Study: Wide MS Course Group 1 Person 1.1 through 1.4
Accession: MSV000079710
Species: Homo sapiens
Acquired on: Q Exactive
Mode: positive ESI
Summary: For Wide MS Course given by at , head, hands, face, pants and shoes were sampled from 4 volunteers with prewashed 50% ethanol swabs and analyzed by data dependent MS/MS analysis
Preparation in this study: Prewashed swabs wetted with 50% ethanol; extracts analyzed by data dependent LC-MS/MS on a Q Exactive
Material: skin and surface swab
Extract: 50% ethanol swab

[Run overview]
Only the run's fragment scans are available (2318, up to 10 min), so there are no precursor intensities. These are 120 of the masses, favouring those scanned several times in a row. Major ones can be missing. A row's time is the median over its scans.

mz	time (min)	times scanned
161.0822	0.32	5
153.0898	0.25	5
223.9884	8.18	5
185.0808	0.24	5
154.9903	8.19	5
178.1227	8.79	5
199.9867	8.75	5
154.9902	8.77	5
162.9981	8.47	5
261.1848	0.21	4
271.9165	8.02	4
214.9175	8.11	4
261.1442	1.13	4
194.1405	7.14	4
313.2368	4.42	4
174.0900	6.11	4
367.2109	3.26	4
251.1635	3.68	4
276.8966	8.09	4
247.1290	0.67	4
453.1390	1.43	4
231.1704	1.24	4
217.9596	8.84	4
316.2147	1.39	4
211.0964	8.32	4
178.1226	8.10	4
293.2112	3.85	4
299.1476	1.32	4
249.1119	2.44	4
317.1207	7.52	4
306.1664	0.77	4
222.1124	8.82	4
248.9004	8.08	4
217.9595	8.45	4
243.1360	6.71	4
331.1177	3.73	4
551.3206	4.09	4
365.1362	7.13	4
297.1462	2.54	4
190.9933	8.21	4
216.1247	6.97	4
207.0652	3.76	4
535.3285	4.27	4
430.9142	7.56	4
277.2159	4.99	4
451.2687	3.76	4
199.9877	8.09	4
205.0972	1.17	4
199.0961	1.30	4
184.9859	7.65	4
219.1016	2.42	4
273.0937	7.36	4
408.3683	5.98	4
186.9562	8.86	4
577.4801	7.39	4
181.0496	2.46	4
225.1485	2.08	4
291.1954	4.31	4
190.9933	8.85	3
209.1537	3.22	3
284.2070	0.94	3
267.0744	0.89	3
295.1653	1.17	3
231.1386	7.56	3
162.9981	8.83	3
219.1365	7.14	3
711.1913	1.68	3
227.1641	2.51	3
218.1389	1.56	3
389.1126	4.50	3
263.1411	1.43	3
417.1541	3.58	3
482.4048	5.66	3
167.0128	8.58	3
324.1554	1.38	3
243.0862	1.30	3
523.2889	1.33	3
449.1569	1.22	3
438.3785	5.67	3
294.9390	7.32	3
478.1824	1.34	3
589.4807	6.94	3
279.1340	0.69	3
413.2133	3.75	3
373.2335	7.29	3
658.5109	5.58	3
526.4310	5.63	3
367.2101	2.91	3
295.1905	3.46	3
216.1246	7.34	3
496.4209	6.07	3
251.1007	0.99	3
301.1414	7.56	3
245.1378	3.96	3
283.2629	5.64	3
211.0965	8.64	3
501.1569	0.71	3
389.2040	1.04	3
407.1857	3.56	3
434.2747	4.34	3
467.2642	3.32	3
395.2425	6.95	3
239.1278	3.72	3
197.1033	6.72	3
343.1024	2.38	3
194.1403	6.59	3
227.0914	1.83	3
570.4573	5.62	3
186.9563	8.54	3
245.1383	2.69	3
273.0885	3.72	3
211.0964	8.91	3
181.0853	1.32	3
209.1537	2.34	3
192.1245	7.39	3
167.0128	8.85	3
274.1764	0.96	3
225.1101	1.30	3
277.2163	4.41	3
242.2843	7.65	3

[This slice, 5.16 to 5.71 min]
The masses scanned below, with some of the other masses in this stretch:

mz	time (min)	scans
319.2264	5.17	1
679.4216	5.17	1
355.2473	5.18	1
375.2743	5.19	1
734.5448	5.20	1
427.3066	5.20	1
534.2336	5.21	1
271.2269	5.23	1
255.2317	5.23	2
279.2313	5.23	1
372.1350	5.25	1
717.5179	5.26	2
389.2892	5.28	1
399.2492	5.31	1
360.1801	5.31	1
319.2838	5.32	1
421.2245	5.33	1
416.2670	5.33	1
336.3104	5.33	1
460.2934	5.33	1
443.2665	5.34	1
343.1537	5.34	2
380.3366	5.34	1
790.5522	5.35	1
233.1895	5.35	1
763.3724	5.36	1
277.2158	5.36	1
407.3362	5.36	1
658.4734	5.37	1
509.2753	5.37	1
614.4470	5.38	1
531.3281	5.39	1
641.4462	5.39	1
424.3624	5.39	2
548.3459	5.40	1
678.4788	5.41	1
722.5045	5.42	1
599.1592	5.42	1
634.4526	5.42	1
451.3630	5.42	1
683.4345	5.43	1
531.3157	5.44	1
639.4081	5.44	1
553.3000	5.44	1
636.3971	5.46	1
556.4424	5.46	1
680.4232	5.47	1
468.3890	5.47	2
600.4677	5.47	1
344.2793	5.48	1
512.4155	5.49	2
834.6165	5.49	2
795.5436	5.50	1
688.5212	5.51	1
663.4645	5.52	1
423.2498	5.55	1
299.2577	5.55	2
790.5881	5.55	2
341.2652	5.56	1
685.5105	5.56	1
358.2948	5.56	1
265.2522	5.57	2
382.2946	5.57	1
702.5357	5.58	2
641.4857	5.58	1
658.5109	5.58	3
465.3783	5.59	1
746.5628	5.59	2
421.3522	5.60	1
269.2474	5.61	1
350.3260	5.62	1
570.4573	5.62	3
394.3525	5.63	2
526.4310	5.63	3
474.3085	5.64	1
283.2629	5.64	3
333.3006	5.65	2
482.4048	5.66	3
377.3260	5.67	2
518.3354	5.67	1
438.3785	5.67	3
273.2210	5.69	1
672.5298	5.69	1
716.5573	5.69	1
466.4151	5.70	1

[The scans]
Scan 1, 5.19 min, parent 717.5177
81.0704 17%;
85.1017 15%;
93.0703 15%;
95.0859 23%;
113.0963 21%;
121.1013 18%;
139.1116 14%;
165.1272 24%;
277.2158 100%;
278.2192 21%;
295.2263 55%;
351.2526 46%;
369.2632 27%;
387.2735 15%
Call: Fragments with one fitting formula: 121.1013 C9H13+, 113.0963 C7H13O+, 95.0859 C7H11+, 93.0703 C7H9+, 85.1017 C6H13+, 81.0704 C6H9+. Formula candidates: C38H74N2O8P+, score 0.36.

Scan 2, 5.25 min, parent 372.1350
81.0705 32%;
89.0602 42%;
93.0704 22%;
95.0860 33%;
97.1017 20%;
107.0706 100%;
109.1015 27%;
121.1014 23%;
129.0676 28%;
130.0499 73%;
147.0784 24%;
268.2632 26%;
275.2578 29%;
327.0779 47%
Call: Losses from the precursor: C2H7N to 327.0779. Fragments with one fitting formula: 130.0499 C5H8NO3+, 121.1014 C9H13+, 109.1015 C8H13+, 107.0706 C4H11O3+, 97.1017 C7H13+, 95.0860 C7H11+, 93.0704 C7H9+, 89.0602 C4H9O2+, 81.0705 C6H9+. Formula candidates: C19H19FN3O4+, score 0.40.

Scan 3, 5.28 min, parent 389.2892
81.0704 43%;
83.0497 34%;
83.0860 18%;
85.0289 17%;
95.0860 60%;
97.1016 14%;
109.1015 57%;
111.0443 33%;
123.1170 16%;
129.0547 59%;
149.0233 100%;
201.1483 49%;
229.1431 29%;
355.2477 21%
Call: Ion formula probably C21H41O6+. (p = 0.57).
Assigned peaks:
355.2477 = C20H35O5+
229.1431 = C12H21O4+
201.1483 = C11H21O3+
129.0547 = C6H9O3+
123.1170 = C9H15+
111.0443 = C6H7O2+
109.1015 = C8H13+
97.1016 = C7H13+
95.0860 = C7H11+
85.0289 = C4H5O2+
83.0860 = C6H11+
83.0497 = C5H7O+
81.0704 = C6H9+

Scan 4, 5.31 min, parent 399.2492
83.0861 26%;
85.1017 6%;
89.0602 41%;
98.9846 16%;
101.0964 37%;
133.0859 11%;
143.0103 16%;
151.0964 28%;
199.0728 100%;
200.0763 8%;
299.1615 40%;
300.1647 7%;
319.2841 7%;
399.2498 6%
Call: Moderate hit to Tri(butoxyethyl)phosphate, CCCCOCCOP(=O)(OCCOCCCC)OCCOCCCC; C18H39O7P as [M+H]+. The formula is firmer than the structure.
Assigned peaks:
399.2498 = precursor
299.1615 = C12H28O6P+
199.0728 = C6H16O5P+
143.0103 = C2H8O5P+
101.0964 = C6H13O+
98.9846 = H4O4P+
83.0861 = C6H11+

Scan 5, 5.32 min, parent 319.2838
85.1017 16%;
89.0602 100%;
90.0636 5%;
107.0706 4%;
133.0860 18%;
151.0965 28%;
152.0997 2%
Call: Formula C18H38O4, ion [M+H]+. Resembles Triethylene Glycol Monododecyl Ether (C(CCCCCCCCCCC)OCCOCCOCCO) but not peak for peak; possibly an isomer. Chain, branch and double-bond positions are not determined.
Assigned peaks:
151.0965 = C6H15O4+
107.0706 = C4H11O3+
85.1017 = C6H13+

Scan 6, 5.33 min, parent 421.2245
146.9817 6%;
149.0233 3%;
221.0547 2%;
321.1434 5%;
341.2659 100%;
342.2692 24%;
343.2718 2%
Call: Likely 2-[2-(2-dodecoxyethoxy)ethoxy]ethyl hydrogen sulfate, CCCCCCCCCCCCOCCOCCOCCOS(=O)(=O)O or a close isomer (C18H38O7S, [M+Na]+). (p = 0.73).
Assigned peaks:
341.2659 = C18H38NaO4+

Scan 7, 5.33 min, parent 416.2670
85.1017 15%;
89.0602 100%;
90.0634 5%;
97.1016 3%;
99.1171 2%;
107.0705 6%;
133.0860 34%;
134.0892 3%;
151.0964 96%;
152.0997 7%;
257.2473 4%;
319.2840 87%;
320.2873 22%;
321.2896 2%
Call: Likely 2-[2-(2-dodecoxyethoxy)ethoxy]ethyl hydrogen sulfate, CCCCCCCCCCCCOCCOCCOCCOS(=O)(=O)O or a close isomer (C18H38O7S, [M+NH4]+). (p = 0.70).
Assigned peaks:
319.2840 = C18H39O4+
257.2473 = C16H33O2+
151.0964 = C6H15O4+
133.0860 = C6H13O3+
107.0705 = C4H11O3+
89.0602 = C4H9O2+
85.1017 = C6H13+

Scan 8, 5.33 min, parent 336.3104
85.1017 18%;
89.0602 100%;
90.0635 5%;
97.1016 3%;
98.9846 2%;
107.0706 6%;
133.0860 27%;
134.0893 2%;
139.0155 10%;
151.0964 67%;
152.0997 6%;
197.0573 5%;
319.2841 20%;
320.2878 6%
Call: Appears at about the same time as scan 5, and the two masses fit one molecule, C18H38O4, as [M+H]+ there and [M+NH4]+ here. Likely Triethylene Glycol Monododecyl Ether, CCCCCCCCCCCCOCCOCCOCCO or a close isomer (C18H38O4, [M+NH4]+). (p = 0.72).
Assigned peaks:
319.2841 = C18H39O4+
151.0964 = C6H15O4+
107.0706 = C4H11O3+
85.1017 = C6H13+

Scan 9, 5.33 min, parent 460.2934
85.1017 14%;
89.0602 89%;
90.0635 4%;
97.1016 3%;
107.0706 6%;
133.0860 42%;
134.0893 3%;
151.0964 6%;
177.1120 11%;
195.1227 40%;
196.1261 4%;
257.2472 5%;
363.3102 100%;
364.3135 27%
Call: Likely CCCCCCCCCCCCOCCOCCOCCOCCOS(=O)(=O)O or a close isomer (C20H42O8S, [M+NH4]+). (p = 0.75).
Assigned peaks:
363.3102 = C20H43O5+
257.2472 = C16H33O2+
195.1227 = C8H19O5+
177.1120 = C8H17O4+
151.0964 = C6H15O4+
133.0860 = C6H13O3+
107.0706 = C4H11O3+
89.0602 = C4H9O2+
85.1017 = C6H13+

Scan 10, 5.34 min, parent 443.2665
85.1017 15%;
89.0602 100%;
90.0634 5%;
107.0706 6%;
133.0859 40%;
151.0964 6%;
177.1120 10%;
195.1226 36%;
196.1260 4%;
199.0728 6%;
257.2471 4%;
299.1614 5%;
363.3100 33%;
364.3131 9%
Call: Elutes with scan 9, and the two masses fit one molecule, C20H42O8S, as [M+NH4]+ there and [M+H]+ here. Likely CCCCCCCCCCCCOCCOCCOCCOCCOS(=O)(=O)O or a close isomer (C20H42O8S, [M+H]+). (p = 0.73).
Assigned peaks:
363.3100 = C20H43O5+
195.1226 = C8H19O5+
177.1120 = C8H17O4+
151.0964 = C6H15O4+
133.0859 = C6H13O3+
107.0706 = C4H11O3+
89.0602 = C4H9O2+
85.1017 = C6H13+

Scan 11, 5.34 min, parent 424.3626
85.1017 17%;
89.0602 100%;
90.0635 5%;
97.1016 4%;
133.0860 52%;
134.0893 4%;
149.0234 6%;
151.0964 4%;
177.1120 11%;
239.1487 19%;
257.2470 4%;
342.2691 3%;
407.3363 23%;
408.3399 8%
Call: Likely Laureth-5, CCCCCCCCCCCCOCCOCCOCCOCCOCCO or a close isomer (C22H46O6, [M+NH4]+). (p = 0.81). Class: Organooxygen compounds.
Assigned peaks:
407.3363 = C22H47O6+
239.1487 = C10H23O6+
151.0964 = C6H15O4+
85.1017 = C6H13+

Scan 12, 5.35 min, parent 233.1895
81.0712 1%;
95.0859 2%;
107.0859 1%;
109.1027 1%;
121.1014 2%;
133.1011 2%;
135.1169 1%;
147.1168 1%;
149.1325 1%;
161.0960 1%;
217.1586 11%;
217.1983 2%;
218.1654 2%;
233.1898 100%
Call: Ion formula probably C16H25O+. (p = 0.89).
Assigned peaks:
233.1898 = precursor
217.1586 = C15H21O+
161.0960 = C11H13O+
149.1325 = C11H17+
147.1168 = C11H15+
135.1169 = C10H15+
133.1011 = C10H13+
121.1014 = C9H13+
107.0859 = C8H11+
95.0859 = C7H11+

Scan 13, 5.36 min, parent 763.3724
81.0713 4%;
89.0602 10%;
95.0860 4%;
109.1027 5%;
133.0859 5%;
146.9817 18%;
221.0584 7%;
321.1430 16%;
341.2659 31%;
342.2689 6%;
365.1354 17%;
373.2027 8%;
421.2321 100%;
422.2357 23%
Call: Fragments with one fitting formula: 133.0859 C6H13O3+, 89.0602 C4H9O2+.

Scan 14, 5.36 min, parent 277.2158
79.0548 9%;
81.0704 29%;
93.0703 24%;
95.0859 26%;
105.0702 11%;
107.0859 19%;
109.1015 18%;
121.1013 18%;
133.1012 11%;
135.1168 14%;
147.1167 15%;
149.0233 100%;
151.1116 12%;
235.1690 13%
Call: Composition C18H29O2+; not identified further. (p = 1.00).
Assigned peaks:
235.1690 = C15H23O2+
151.1116 = C10H15O+
147.1167 = C11H15+
135.1168 = C10H15+
133.1012 = C10H13+
121.1013 = C9H13+
109.1015 = C8H13+
107.0859 = C8H11+
105.0702 = C8H9+
95.0859 = C7H11+
93.0703 = C7H9+
81.0704 = C6H9+
79.0548 = C6H7+

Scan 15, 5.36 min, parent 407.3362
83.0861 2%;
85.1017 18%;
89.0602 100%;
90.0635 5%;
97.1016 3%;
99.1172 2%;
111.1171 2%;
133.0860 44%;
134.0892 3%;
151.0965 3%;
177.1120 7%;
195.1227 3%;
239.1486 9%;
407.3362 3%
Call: Comes out with scan 11, and the two masses fit one molecule, C22H46O6, as [M+NH4]+ there and [M+H]+ here. Formula C22H46O6, ion [M+H]+. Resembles Laureth-5 (CCCCCCCCCCCCOCCOCCOCCOCCOCCO) but not peak for peak; possibly an isomer. Branching and double-bond position are not determined by this spectrum.
Assigned peaks:
407.3362 = precursor
239.1486 = C10H23O6+
195.1227 = C8H19O5+
151.0965 = C6H15O4+
111.1171 = C8H15+
99.1172 = C7H15+
97.1016 = C7H13+
85.1017 = C6H13+

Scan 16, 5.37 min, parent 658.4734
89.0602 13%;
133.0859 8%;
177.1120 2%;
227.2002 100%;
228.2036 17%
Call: [M+NH4]+ of C32H64O12; a weak lead is CCCCCCCCCCCC(=O)OCCOCCOCCOCCOCCOCCOCCOCCOCCOCCO or something close to it. (p = 0.69).
Assigned peaks:
227.2002 = C14H27O2+
133.0859 = C6H13O3+
89.0602 = C4H9O2+

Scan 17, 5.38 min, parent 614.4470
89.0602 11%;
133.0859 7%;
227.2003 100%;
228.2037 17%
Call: Ion C30H64NO11+, likely [M+NH4]+ of C30H60O11; structure open. (p = 0.97).
Assigned peaks:
227.2003 = C14H27O2+
133.0859 = C6H13O3+
89.0602 = C4H9O2+
Chance of each structure for C30H60O11 [M+NH4]+:
CCCCCCCCCCCC(=O)OCCOCCOCCOCCOCCOCCOCCOCCOCCO 56%
other 44%

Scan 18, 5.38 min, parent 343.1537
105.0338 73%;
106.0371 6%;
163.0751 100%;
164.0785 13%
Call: [M+H]+ of C20H22O5; best candidate, uncertain: Di(propylene glycol) dibenzoate, CC(COCC(C)OC(=O)c1ccccc1)OC(=O)c1ccccc1. (p = 0.61).
Assigned peaks:
163.0751 = C10H11O2+
105.0338 = C7H5O+
Chance of each structure for C20H22O5 [M+H]+:
Di(propylene glycol) dibenzoate, CC(COCC(C)OC(=O)c1ccccc1)OC(=O)c1ccccc1 61%
2-(2-benzoyloxypropoxy)propyl benzoate, CC(COC(=O)c1ccccc1)OCC(C)OC(=O)c1ccccc1 11%
3-(3-benzoyloxypropoxy)propyl benzoate, O=C(OCCCOCCCOC(=O)c1ccccc1)c1ccccc1 10%
2-(1-benzoyloxypropan-2-yloxy)propyl benzoate, CC(COC(=O)c1ccccc1)OC(C)COC(=O)c1ccccc1 9%
other 9%

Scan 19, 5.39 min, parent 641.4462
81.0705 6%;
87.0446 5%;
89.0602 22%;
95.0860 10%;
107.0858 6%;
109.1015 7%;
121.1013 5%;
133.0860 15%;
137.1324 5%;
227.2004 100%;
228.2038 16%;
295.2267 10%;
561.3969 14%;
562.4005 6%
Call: Comes out with scan 16, and together they fit one molecule, C32H64O12, as [M+NH4]+ there and [M+H]+ here. The ion is then C32H65O12+.
Assigned peaks:
295.2267 = C18H31O3+
227.2004 = C14H27O2+
137.1324 = C10H17+
133.0860 = C6H13O3+
121.1013 = C9H13+
109.1015 = C8H13+
107.0858 = C8H11+
95.0860 = C7H11+
89.0602 = C4H9O2+
87.0446 = C4H7O2+
81.0705 = C6H9+

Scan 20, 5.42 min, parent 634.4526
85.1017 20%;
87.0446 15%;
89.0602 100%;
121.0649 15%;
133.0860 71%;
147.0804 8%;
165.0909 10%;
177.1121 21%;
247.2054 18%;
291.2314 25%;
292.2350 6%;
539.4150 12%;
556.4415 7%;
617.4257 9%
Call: [M+NH4]+ of C33H60O10. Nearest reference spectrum Nonoxynol-9, CCCCCCCCCc1ccc(OCCOCCOCCOCCOCCOCCOCCOCCOCCO)cc1; the fit is partial, so an isomer is as likely.
Assigned peaks:
617.4257 = C33H61O10+
291.2314 = C19H31O2+
247.2054 = C17H27O+
177.1121 = C8H17O4+
165.0909 = C10H13O2+
147.0804 = C10H11O+
133.0860 = C6H13O3+
121.0649 = C8H9O+
89.0602 = C4H9O2+
87.0446 = C4H7O2+
85.1017 = C6H13+

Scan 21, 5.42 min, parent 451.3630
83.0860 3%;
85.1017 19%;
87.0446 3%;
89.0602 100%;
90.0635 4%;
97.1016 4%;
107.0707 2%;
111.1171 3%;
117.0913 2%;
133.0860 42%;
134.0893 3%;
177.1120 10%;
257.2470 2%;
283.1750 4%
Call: Composition C24H51O7+; not identified further. (p = 1.00).
Assigned peaks:
283.1750 = C12H27O7+
85.1017 = C6H13+

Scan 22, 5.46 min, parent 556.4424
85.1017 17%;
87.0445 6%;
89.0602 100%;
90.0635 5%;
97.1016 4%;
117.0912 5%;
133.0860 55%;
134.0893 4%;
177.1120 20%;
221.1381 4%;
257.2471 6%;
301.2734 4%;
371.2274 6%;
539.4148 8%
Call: Composition C28H62NO9+; not identified further. (p = 1.00). Class: Organooxygen compounds.
Assigned peaks:
539.4148 = C28H59O9+
371.2274 = C16H35O9+
257.2471 = C16H33O2+
177.1120 = C8H17O4+
133.0860 = C6H13O3+
117.0912 = C6H13O2+
97.1016 = C7H13+
89.0602 = C4H9O2+
87.0445 = C4H7O2+
85.1017 = C6H13+

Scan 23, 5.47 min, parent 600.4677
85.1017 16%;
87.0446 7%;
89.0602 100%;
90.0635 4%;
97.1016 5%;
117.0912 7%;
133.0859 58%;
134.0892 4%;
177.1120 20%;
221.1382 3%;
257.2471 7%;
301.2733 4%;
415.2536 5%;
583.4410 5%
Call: Composition C30H66NO10+; not identified further. (p = 1.00).
Assigned peaks:
583.4410 = C30H63O10+
415.2536 = C18H39O10+
257.2471 = C16H33O2+
177.1120 = C8H17O4+
133.0859 = C6H13O3+
117.0912 = C6H13O2+
97.1016 = C7H13+
89.0602 = C4H9O2+
87.0446 = C4H7O2+
85.1017 = C6H13+

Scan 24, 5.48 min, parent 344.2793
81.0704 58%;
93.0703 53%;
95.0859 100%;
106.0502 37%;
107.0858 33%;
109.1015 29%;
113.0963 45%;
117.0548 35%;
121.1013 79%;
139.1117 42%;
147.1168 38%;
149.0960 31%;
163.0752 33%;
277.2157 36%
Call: Composition C19H38NO4+; not identified further. (p = 1.00).
Assigned peaks:
277.2157 = C18H29O2+
163.0752 = C10H11O2+
149.0960 = C10H13O+
147.1168 = C11H15+
139.1117 = C9H15O+
121.1013 = C9H13+
117.0548 = C5H9O3+
113.0963 = C7H13O+
109.1015 = C8H13+
107.0858 = C8H11+
95.0859 = C7H11+
93.0703 = C7H9+
81.0704 = C6H9+

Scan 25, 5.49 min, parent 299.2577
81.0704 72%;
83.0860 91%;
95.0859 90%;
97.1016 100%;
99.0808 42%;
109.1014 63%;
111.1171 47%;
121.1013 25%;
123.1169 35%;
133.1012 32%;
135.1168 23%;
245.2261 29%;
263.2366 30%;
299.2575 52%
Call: Composition C18H35O3+; not identified further. (p = 1.00).
Assigned peaks:
299.2575 = precursor
263.2366 = C18H31O+
245.2261 = C18H29+
135.1168 = C10H15+
133.1012 = C10H13+
123.1169 = C9H15+
121.1013 = C9H13+
111.1171 = C8H15+
109.1014 = C8H13+
99.0808 = C6H11O+
97.1016 = C7H13+
95.0859 = C7H11+
83.0860 = C6H11+
81.0704 = C6H9+

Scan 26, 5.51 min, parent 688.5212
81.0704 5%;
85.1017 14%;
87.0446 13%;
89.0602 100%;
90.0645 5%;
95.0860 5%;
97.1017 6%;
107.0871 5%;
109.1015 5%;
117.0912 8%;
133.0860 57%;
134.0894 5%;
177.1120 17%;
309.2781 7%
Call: Ion C34H74NO12+, likely [M+NH4]+ of C34H70O12; structure open. (p = 0.95).
Assigned peaks:
309.2781 = C20H37O2+
177.1120 = C8H17O4+
133.0860 = C6H13O3+
117.0912 = C6H13O2+
109.1015 = C8H13+
97.1017 = C7H13+
95.0860 = C7H11+
89.0602 = C4H9O2+
87.0446 = C4H7O2+
85.1017 = C6H13+
81.0704 = C6H9+
Chance of each structure for C34H70O12 [M+NH4]+:
CCCCCCCCCCCCOCCOCCOCCOCCOCCOCCOCCOCCOCCOCCOCCO 46%
CCCCCCCCCCOCC(C)OCC(C)OCCOCCOCCOCCOCCOCCOCCOCCOCCO (in silico) 6%
other 48%

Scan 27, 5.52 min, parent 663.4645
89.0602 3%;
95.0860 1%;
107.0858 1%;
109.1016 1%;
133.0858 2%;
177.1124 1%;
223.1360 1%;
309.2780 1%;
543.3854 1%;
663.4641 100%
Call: [M+Na]+ of C33H68O11; a weak lead is C13-Alcohol-10-ethoxylate, CCCCCCCCCCCCCOCCOCCOCCOCCOCCOCCOCCOCCOCCOCCO or something close to it. This ion alone may not settle the call. (p = 0.51).
Assigned peaks:
663.4641 = precursor
543.3854 = C28H56NaO8+
177.1124 = C8H17O4+
133.0858 = C6H13O3+
109.1016 = C8H13+
107.0858 = C8H11+
95.0860 = C7H11+
89.0602 = C4H9O2+

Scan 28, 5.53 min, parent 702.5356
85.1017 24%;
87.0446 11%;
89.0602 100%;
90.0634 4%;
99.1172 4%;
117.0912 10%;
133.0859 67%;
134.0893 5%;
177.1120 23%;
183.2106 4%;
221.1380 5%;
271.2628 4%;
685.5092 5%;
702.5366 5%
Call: Ion C35H76NO12+, likely [M+NH4]+ of C35H72O12; structure open. (p = 0.92).
Assigned peaks:
702.5366 = precursor
685.5092 = C35H73O12+
221.1380 = C10H21O5+
177.1120 = C8H17O4+
133.0859 = C6H13O3+
117.0912 = C6H13O2+
89.0602 = C4H9O2+
87.0446 = C4H7O2+
85.1017 = C6H13+

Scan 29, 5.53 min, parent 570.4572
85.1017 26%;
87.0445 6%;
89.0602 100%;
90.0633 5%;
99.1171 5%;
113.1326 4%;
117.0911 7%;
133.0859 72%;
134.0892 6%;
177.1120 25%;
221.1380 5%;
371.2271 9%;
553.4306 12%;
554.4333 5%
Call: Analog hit: Polidocanol | CCCCCCCCCCCCOCCOCCOCCOCCOCCOCCOCCOCCOCCO | [M+NH4]+ | delta -30.0106 | -CH2O. Formula C29H60O9, [M+NH4]+. The scaffold is a hypothesis.
Assigned peaks:
553.4306 = C29H61O9+
371.2271 = C16H35O9+
221.1380 = C10H21O5+
177.1120 = C8H17O4+
133.0859 = C6H13O3+
117.0911 = C6H13O2+
113.1326 = C8H17+
99.1171 = C7H15+
89.0602 = C4H9O2+
87.0445 = C4H7O2+
85.1017 = C6H13+

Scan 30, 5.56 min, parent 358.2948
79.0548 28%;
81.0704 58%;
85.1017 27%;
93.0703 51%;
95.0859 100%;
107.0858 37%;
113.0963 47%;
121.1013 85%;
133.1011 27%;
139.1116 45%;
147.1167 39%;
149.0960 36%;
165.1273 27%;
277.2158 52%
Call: Composition C20H40NO4+; not identified further. (p = 0.93).
Assigned peaks:
277.2158 = C18H29O2+
165.1273 = C11H17O+
149.0960 = C10H13O+
147.1167 = C11H15+
139.1116 = C9H15O+
133.1011 = C10H13+
121.1013 = C9H13+
113.0963 = C7H13O+
107.0858 = C8H11+
95.0859 = C7H11+
93.0703 = C7H9+
85.1017 = C6H13+
81.0704 = C6H9+
79.0548 = C6H7+

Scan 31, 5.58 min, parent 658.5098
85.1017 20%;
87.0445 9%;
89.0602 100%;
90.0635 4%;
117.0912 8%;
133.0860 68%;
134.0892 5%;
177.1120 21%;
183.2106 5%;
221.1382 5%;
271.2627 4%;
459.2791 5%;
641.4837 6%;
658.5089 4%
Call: Appears at about the same time as scan 27, and together they fit one molecule, C33H68O11, as [M+Na]+ there and [M+NH4]+ here. That would make the ion C33H72NO11+.
Assigned peaks:
658.5089 = precursor
641.4837 = C33H69O11+
271.2627 = C17H35O2+
221.1382 = C10H21O5+
177.1120 = C8H17O4+
133.0860 = C6H13O3+
117.0912 = C6H13O2+
89.0602 = C4H9O2+
87.0445 = C4H7O2+
85.1017 = C6H13+

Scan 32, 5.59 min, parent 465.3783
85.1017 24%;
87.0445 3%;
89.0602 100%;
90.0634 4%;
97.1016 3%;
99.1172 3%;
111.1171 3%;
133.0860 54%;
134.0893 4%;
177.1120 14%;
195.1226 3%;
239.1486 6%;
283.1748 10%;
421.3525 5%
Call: Ion C25H53O7+, likely [M+H]+ of C25H52O7; structure open. (p = 0.99).
Assigned peaks:
421.3525 = C23H49O6+
283.1748 = C12H27O7+
239.1486 = C10H23O6+
85.1017 = C6H13+

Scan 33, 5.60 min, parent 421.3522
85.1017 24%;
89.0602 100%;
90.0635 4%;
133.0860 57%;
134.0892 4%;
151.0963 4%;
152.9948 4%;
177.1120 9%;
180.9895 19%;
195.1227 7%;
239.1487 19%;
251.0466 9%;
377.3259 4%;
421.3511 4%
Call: Ion C23H49O6+, likely [M+H]+ of C23H48O6; structure open. (p = 0.92). Class: Organooxygen compounds.
Assigned peaks:
421.3511 = precursor
377.3259 = C21H45O5+
239.1487 = C10H23O6+
195.1227 = C8H19O5+
151.0963 = C6H15O4+
85.1017 = C6H13+
Chance of each structure for C23H48O6 [M+H]+:
2-[2-[2-[2-(2-tridecoxyethoxy)ethoxy]ethoxy]ethoxy]ethanol, CCCCCCCCCCCCCOCCOCCOCCOCCOCCO 46%
CC(C)CC(C)CC(C)CC(C)COCCOCCOCCOCCOCCO 4%
CC(C)CC(C)CCCC(C)CCOCCOCCOCCOCCOCCO 3%
other 47%

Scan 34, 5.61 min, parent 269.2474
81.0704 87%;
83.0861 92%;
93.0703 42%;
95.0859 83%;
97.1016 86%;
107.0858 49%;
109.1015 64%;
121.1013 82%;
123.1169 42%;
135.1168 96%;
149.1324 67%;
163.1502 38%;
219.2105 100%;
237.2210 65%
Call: Composition C17H33O2+; not identified further. (p = 1.00). Class: Fatty Acyls.
Assigned peaks:
237.2210 = C16H29O+
219.2105 = C16H27+
135.1168 = C10H15+
123.1169 = C9H15+
121.1013 = C9H13+
109.1015 = C8H13+
107.0858 = C8H11+
97.1016 = C7H13+
95.0859 = C7H11+
93.0703 = C7H9+
83.0861 = C6H11+
81.0704 = C6H9+
Chance of each structure for C17H34O3 [M+H-H2O]+:
methyl 7-hydroxyhexadecanoate, CCCCCCCCCC(O)CCCCCC(=O)OC 7%
methyl 10-hydroxyhexadecanoate, CCCCCCC(O)CCCCCCCCC(=O)OC 7%
methyl 8-hydroxyhexadecanoate, CCCCCCCCC(O)CCCCCCC(=O)OC 6%
methyl 6-hydroxyhexadecanoate, CCCCCCCCCCC(O)CCCCC(=O)OC 5%
methyl 9-hydroxyhexadecanoate, CCCCCCCC(O)CCCCCCCC(=O)OC 3%
other 72%

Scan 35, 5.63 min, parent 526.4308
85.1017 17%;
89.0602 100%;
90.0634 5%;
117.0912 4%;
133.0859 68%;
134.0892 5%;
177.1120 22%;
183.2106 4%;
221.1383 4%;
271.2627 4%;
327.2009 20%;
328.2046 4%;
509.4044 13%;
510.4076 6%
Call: Ion C27H60NO8+, likely [M+NH4]+ of C27H56O8; structure open. (p = 0.96). Class: Organooxygen compounds.
Assigned peaks:
509.4044 = C27H57O8+
327.2009 = C14H31O8+
271.2627 = C17H35O2+
117.0912 = C6H13O2+
85.1017 = C6H13+
Chance of each structure for C27H56O8 [M+NH4]+:
CCCCCCCCCCCCCOCCOCCOCCOCCOCCOCCOCCO 19%
CCCCCCCCCCCC(C)OCCOCCOCCOCCOCCOCCOCCO (in silico) 10%
other 71%

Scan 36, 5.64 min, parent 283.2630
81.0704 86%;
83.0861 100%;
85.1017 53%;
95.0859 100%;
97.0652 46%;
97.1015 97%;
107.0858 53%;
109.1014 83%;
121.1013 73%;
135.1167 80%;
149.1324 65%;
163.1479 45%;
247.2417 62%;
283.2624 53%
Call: Tentative: FA 18:1 (C18H34O2, [M+H]+). The chain is known only by its carbons and double bonds.
Assigned peaks:
283.2624 = precursor
247.2417 = C18H31+
149.1324 = C11H17+
135.1167 = C10H15+
121.1013 = C9H13+
109.1014 = C8H13+
107.0858 = C8H11+
97.1015 = C7H13+
97.0652 = C6H9O+
95.0859 = C7H11+
85.1017 = C6H13+
83.0861 = C6H11+
81.0704 = C6H9+

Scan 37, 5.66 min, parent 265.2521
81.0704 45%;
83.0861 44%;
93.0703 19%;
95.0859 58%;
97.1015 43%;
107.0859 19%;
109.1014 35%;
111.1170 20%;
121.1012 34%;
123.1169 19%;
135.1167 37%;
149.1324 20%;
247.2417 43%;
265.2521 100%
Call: Comes out with scan 36, and together they fit one molecule, C18H34O2, as [M+H]+ there and [M+H-H2O]+ here. That would make the ion C18H33O+.
Assigned peaks:
265.2521 = precursor
247.2417 = C18H31+
149.1324 = C11H17+
135.1167 = C10H15+
123.1169 = C9H15+
121.1012 = C9H13+
111.1170 = C8H15+
109.1014 = C8H13+
107.0859 = C8H11+
97.1015 = C7H13+
95.0859 = C7H11+
93.0703 = C7H9+
83.0861 = C6H11+
81.0704 = C6H9+

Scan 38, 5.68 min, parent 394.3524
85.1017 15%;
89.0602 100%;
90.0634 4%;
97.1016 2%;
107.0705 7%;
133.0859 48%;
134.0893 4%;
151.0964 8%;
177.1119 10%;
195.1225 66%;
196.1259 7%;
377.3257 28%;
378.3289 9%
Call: Ion C21H48NO5+, likely [M+NH4]+ of C21H44O5; structure open. (p = 0.97). Class: Organooxygen compounds.
Assigned peaks:
377.3257 = C21H45O5+
195.1225 = C8H19O5+
151.0964 = C6H15O4+
107.0705 = C4H11O3+
85.1017 = C6H13+

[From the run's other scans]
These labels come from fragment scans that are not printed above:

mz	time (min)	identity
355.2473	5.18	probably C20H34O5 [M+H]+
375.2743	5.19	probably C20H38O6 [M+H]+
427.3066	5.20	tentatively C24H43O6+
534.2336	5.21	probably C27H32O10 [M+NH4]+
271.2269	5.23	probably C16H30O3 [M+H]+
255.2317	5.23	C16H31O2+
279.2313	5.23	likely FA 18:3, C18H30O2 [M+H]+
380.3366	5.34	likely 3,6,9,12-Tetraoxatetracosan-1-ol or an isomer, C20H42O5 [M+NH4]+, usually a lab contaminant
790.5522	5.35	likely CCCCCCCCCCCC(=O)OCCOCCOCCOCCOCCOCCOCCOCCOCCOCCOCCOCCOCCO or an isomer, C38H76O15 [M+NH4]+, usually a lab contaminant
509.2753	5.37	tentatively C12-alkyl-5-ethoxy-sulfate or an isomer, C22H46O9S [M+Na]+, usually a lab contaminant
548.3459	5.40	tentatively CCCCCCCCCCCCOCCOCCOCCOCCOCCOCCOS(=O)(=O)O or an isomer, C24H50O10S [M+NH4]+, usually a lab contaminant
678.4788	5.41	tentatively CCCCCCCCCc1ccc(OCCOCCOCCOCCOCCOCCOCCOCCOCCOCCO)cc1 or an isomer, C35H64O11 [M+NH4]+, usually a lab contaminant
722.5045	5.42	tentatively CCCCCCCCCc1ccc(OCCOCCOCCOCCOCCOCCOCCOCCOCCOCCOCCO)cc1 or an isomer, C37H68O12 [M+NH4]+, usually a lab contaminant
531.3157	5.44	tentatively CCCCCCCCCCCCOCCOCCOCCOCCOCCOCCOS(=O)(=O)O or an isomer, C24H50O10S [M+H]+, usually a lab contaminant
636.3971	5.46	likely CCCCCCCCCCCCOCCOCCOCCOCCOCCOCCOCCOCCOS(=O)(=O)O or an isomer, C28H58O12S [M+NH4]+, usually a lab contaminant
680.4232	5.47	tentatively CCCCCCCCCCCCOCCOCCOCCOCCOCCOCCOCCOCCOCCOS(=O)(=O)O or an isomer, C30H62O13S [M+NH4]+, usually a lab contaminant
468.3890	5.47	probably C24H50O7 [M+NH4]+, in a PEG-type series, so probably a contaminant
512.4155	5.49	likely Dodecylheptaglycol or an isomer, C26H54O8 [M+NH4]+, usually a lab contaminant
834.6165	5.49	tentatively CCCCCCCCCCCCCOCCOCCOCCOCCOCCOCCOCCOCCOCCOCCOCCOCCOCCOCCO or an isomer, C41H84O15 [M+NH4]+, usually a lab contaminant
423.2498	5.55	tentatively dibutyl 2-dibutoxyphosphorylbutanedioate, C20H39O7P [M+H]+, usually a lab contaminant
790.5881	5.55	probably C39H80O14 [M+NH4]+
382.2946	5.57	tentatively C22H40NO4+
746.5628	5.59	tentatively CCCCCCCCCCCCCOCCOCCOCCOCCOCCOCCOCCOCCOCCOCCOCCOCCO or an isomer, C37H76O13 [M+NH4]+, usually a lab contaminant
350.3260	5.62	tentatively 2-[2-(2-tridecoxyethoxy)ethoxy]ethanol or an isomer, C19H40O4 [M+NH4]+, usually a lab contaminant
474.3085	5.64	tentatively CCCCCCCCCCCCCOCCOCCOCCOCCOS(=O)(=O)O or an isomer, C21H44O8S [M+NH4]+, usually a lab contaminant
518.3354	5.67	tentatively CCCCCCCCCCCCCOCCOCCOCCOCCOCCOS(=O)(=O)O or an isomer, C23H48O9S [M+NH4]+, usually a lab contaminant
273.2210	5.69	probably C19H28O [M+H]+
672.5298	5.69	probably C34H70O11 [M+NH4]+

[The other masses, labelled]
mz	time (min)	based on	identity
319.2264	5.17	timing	probably [M+H-2H2O]+ of the molecule that gives 355.2473 (C20H34O5)
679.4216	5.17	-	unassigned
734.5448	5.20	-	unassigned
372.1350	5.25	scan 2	unassigned
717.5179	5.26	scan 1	unassigned
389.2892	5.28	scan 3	tentatively C21H41O6+
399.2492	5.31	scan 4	tentatively Tri(butoxyethyl)phosphate or an isomer, C18H39O7P [M+H]+, usually a lab contaminant
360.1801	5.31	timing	probably [M+NH4]+ of the molecule that gives 343.1537 (tentatively Di(propylene glycol) dibenzoate), usually a lab contaminant
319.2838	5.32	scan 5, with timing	probably [M+H]+ of the molecule that gives 336.3104 (likely Triethylene Glycol Monododecyl Ether or an isomer), usually a lab contaminant
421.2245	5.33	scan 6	likely 2-[2-(2-dodecoxyethoxy)ethoxy]ethyl hydrogen sulfate or an isomer, C18H38O7S [M+Na]+, usually a lab contaminant
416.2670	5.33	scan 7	likely 2-[2-(2-dodecoxyethoxy)ethoxy]ethyl hydrogen sulfate or an isomer, C18H38O7S [M+NH4]+, usually a lab contaminant
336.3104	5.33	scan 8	likely Triethylene Glycol Monododecyl Ether or an isomer, C18H38O4 [M+NH4]+, usually a lab contaminant
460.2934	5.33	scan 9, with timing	probably [M+NH4]+ of the molecule that gives 443.2665 (likely CCCCCCCCCCCCOCCOCCOCCOCCOS(=O)(=O)O or an isomer), usually a lab contaminant
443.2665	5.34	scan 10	likely CCCCCCCCCCCCOCCOCCOCCOCCOS(=O)(=O)O or an isomer, C20H42O8S [M+H]+, usually a lab contaminant
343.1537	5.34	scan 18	tentatively Di(propylene glycol) dibenzoate, C20H22O5 [M+H]+, usually a lab contaminant
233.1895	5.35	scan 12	tentatively C16H25O+
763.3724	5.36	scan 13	unassigned
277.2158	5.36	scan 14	C18H29O2+
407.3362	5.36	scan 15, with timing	probably [M+H]+ of the molecule that gives 424.3624 (likely Laureth-5 or an isomer), usually a lab contaminant
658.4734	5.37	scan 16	tentatively CCCCCCCCCCCC(=O)OCCOCCOCCOCCOCCOCCOCCOCCOCCOCCO or an isomer, C32H64O12 [M+NH4]+, usually a lab contaminant
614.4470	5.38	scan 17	probably C30H60O11 [M+NH4]+
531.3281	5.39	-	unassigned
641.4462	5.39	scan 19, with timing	probably [M+H]+ of the molecule that gives 658.4734 (C32H64O12), usually a lab contaminant
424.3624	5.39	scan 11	likely Laureth-5 or an isomer, C22H46O6 [M+NH4]+, usually a lab contaminant
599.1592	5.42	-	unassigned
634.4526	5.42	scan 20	tentatively Nonoxynol-9 or an isomer, C33H60O10 [M+NH4]+, usually a lab contaminant
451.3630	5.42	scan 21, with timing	probably [M+H]+ of the molecule that gives 468.3890 (C24H50O7), in a PEG-type series, so probably a contaminant
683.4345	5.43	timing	probably [M+Na]+ of the molecule that gives 678.4788 (C35H64O11), usually a lab contaminant
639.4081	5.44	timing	probably [M+Na]+ of the molecule that gives 634.4526 (tentatively Nonoxynol-9 or an isomer), usually a lab contaminant
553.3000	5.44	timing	probably [M+Na]+ of the molecule that gives 548.3459 (tentatively CCCCCCCCCCCCOCCOCCOCCOCCOCCOCCOS(=O)(=O)O or an isomer), usually a lab contaminant
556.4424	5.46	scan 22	C28H62NO9+, in a PEG-type series, so probably a contaminant
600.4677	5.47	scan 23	C30H66NO10+, in a PEG-type series, so probably a contaminant
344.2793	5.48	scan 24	C19H38NO4+
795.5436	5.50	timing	probably [M+Na]+ of the molecule that gives 790.5881 (C39H80O14)
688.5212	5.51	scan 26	probably C34H70O12 [M+NH4]+
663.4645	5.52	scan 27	tentatively C13-Alcohol-10-ethoxylate or an isomer, C33H68O11 [M+Na]+, usually a lab contaminant
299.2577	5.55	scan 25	C18H35O3+
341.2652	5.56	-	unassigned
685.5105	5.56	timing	probably [M+H]+ of the molecule that gives 702.5357 (C35H72O12)
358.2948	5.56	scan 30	C20H40NO4+
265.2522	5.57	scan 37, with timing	probably [M+H-H2O]+ of the molecule that gives 283.2629 (tentatively FA 18:1 or an isomer)
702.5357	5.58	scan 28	probably C35H72O12 [M+NH4]+
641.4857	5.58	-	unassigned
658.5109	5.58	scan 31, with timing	probably [M+NH4]+ of the molecule that gives 663.4645 (tentatively C13-Alcohol-10-ethoxylate or an isomer), usually a lab contaminant
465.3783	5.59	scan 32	probably C25H52O7 [M+H]+
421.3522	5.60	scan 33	probably C23H48O6 [M+H]+
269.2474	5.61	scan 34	C17H33O2+
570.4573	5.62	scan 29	probably C29H60O9 [M+NH4]+, in a PEG-type series, so probably a contaminant
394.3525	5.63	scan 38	probably C21H44O5 [M+NH4]+, in a PEG-type series, so probably a contaminant
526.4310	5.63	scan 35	probably C27H56O8 [M+NH4]+, in a PEG-type series, so probably a contaminant
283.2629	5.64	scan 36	tentatively FA 18:1 or an isomer, C18H34O2 [M+H]+
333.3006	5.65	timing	probably [M+H]+ of the molecule that gives 350.3260 (tentatively 2-[2-(2-tridecoxyethoxy)ethoxy]ethanol or an isomer), usually a lab contaminant
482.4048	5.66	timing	probably [M+NH4]+ of the molecule that gives 465.3783 (C25H52O7)
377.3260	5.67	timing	probably [M+H]+ of the molecule that gives 394.3525 (C21H44O5), in a PEG-type series, so probably a contaminant
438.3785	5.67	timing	probably [M+NH4]+ of the molecule that gives 421.3522 (C23H48O6)
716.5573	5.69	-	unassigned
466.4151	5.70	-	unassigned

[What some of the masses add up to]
- At 5.18 min, 2 masses probably come from one molecule, C20H34O5: 355.2473 [M+H]+ and 319.2264 [M+H-2H2O]+.
- At 5.33 min, 2 masses probably come from one molecule, likely Triethylene Glycol Monododecyl Ether or an isomer (C18H38O4), usually a lab contaminant: 336.3104 [M+NH4]+ and 319.2838 [M+H]+.
- At 5.34 min, 2 masses probably come from one molecule, likely CCCCCCCCCCCCOCCOCCOCCOCCOS(=O)(=O)O or an isomer (C20H42O8S), usually a lab contaminant: 443.2665 [M+H]+ and 460.2934 [M+NH4]+.
- At 5.34 min, 2 masses probably come from one molecule, tentatively Di(propylene glycol) dibenzoate (C20H22O5), usually a lab contaminant: 343.1537 [M+H]+ and 360.1801 [M+NH4]+.
- At 5.37 min, 2 masses probably come from one molecule, tentatively CCCCCCCCCCCC(=O)OCCOCCOCCOCCOCCOCCOCCOCCOCCOCCO or an isomer (C32H64O12), usually a lab contaminant: 658.4734 [M+NH4]+ and 641.4462 [M+H]+.
- At 5.39 min, 2 masses probably come from one molecule, likely Laureth-5 or an isomer (C22H46O6), usually a lab contaminant: 424.3624 [M+NH4]+ and 407.3362 [M+H]+.
- At 5.40 min, 2 masses probably come from one molecule, tentatively CCCCCCCCCCCCOCCOCCOCCOCCOCCOCCOS(=O)(=O)O or an isomer (C24H50O10S), usually a lab contaminant: 548.3459 [M+NH4]+ and 553.3000 [M+Na]+.
- At 5.41 min, 2 masses probably come from one molecule, tentatively CCCCCCCCCc1ccc(OCCOCCOCCOCCOCCOCCOCCOCCOCCOCCO)cc1 or an isomer (C35H64O11), usually a lab contaminant: 678.4788 [M+NH4]+ and 683.4345 [M+Na]+.
- At 5.42 min, 2 masses probably come from one molecule, tentatively Nonoxynol-9 or an isomer (C33H60O10), usually a lab contaminant: 634.4526 [M+NH4]+ and 639.4081 [M+Na]+.
- At 5.47 min, 2 masses probably come from one molecule, C24H50O7, in a PEG-type series, so probably a contaminant: 468.3890 [M+NH4]+ and 451.3630 [M+H]+.
- At 5.52 min, 2 masses probably come from one molecule, tentatively C13-Alcohol-10-ethoxylate or an isomer (C33H68O11), usually a lab contaminant: 663.4645 [M+Na]+ and 658.5109 [M+NH4]+.
- At 5.55 min, 2 masses probably come from one molecule, C39H80O14: 790.5881 [M+NH4]+ and 795.5436 [M+Na]+.
- At 5.58 min, 2 masses probably come from one molecule, C35H72O12: 702.5357 [M+NH4]+ and 685.5105 [M+H]+.
- At 5.59 min, 2 masses probably come from one molecule, C25H52O7: 465.3783 [M+H]+ and 482.4048 [M+NH4]+.
- At 5.60 min, 2 masses probably come from one molecule, C23H48O6: 421.3522 [M+H]+ and 438.3785 [M+NH4]+.
- At 5.62 min, 2 masses probably come from one molecule, tentatively 2-[2-(2-tridecoxyethoxy)ethoxy]ethanol or an isomer (C19H40O4), usually a lab contaminant: 350.3260 [M+NH4]+ and 333.3006 [M+H]+.
- At 5.63 min, 2 masses probably come from one molecule, C21H44O5, in a PEG-type series, so probably a contaminant: 394.3525 [M+NH4]+ and 377.3260 [M+H]+.
- At 5.64 min, 2 masses probably come from one molecule, tentatively FA 18:1 or an isomer (C18H34O2): 283.2629 [M+H]+ and 265.2522 [M+H-H2O]+.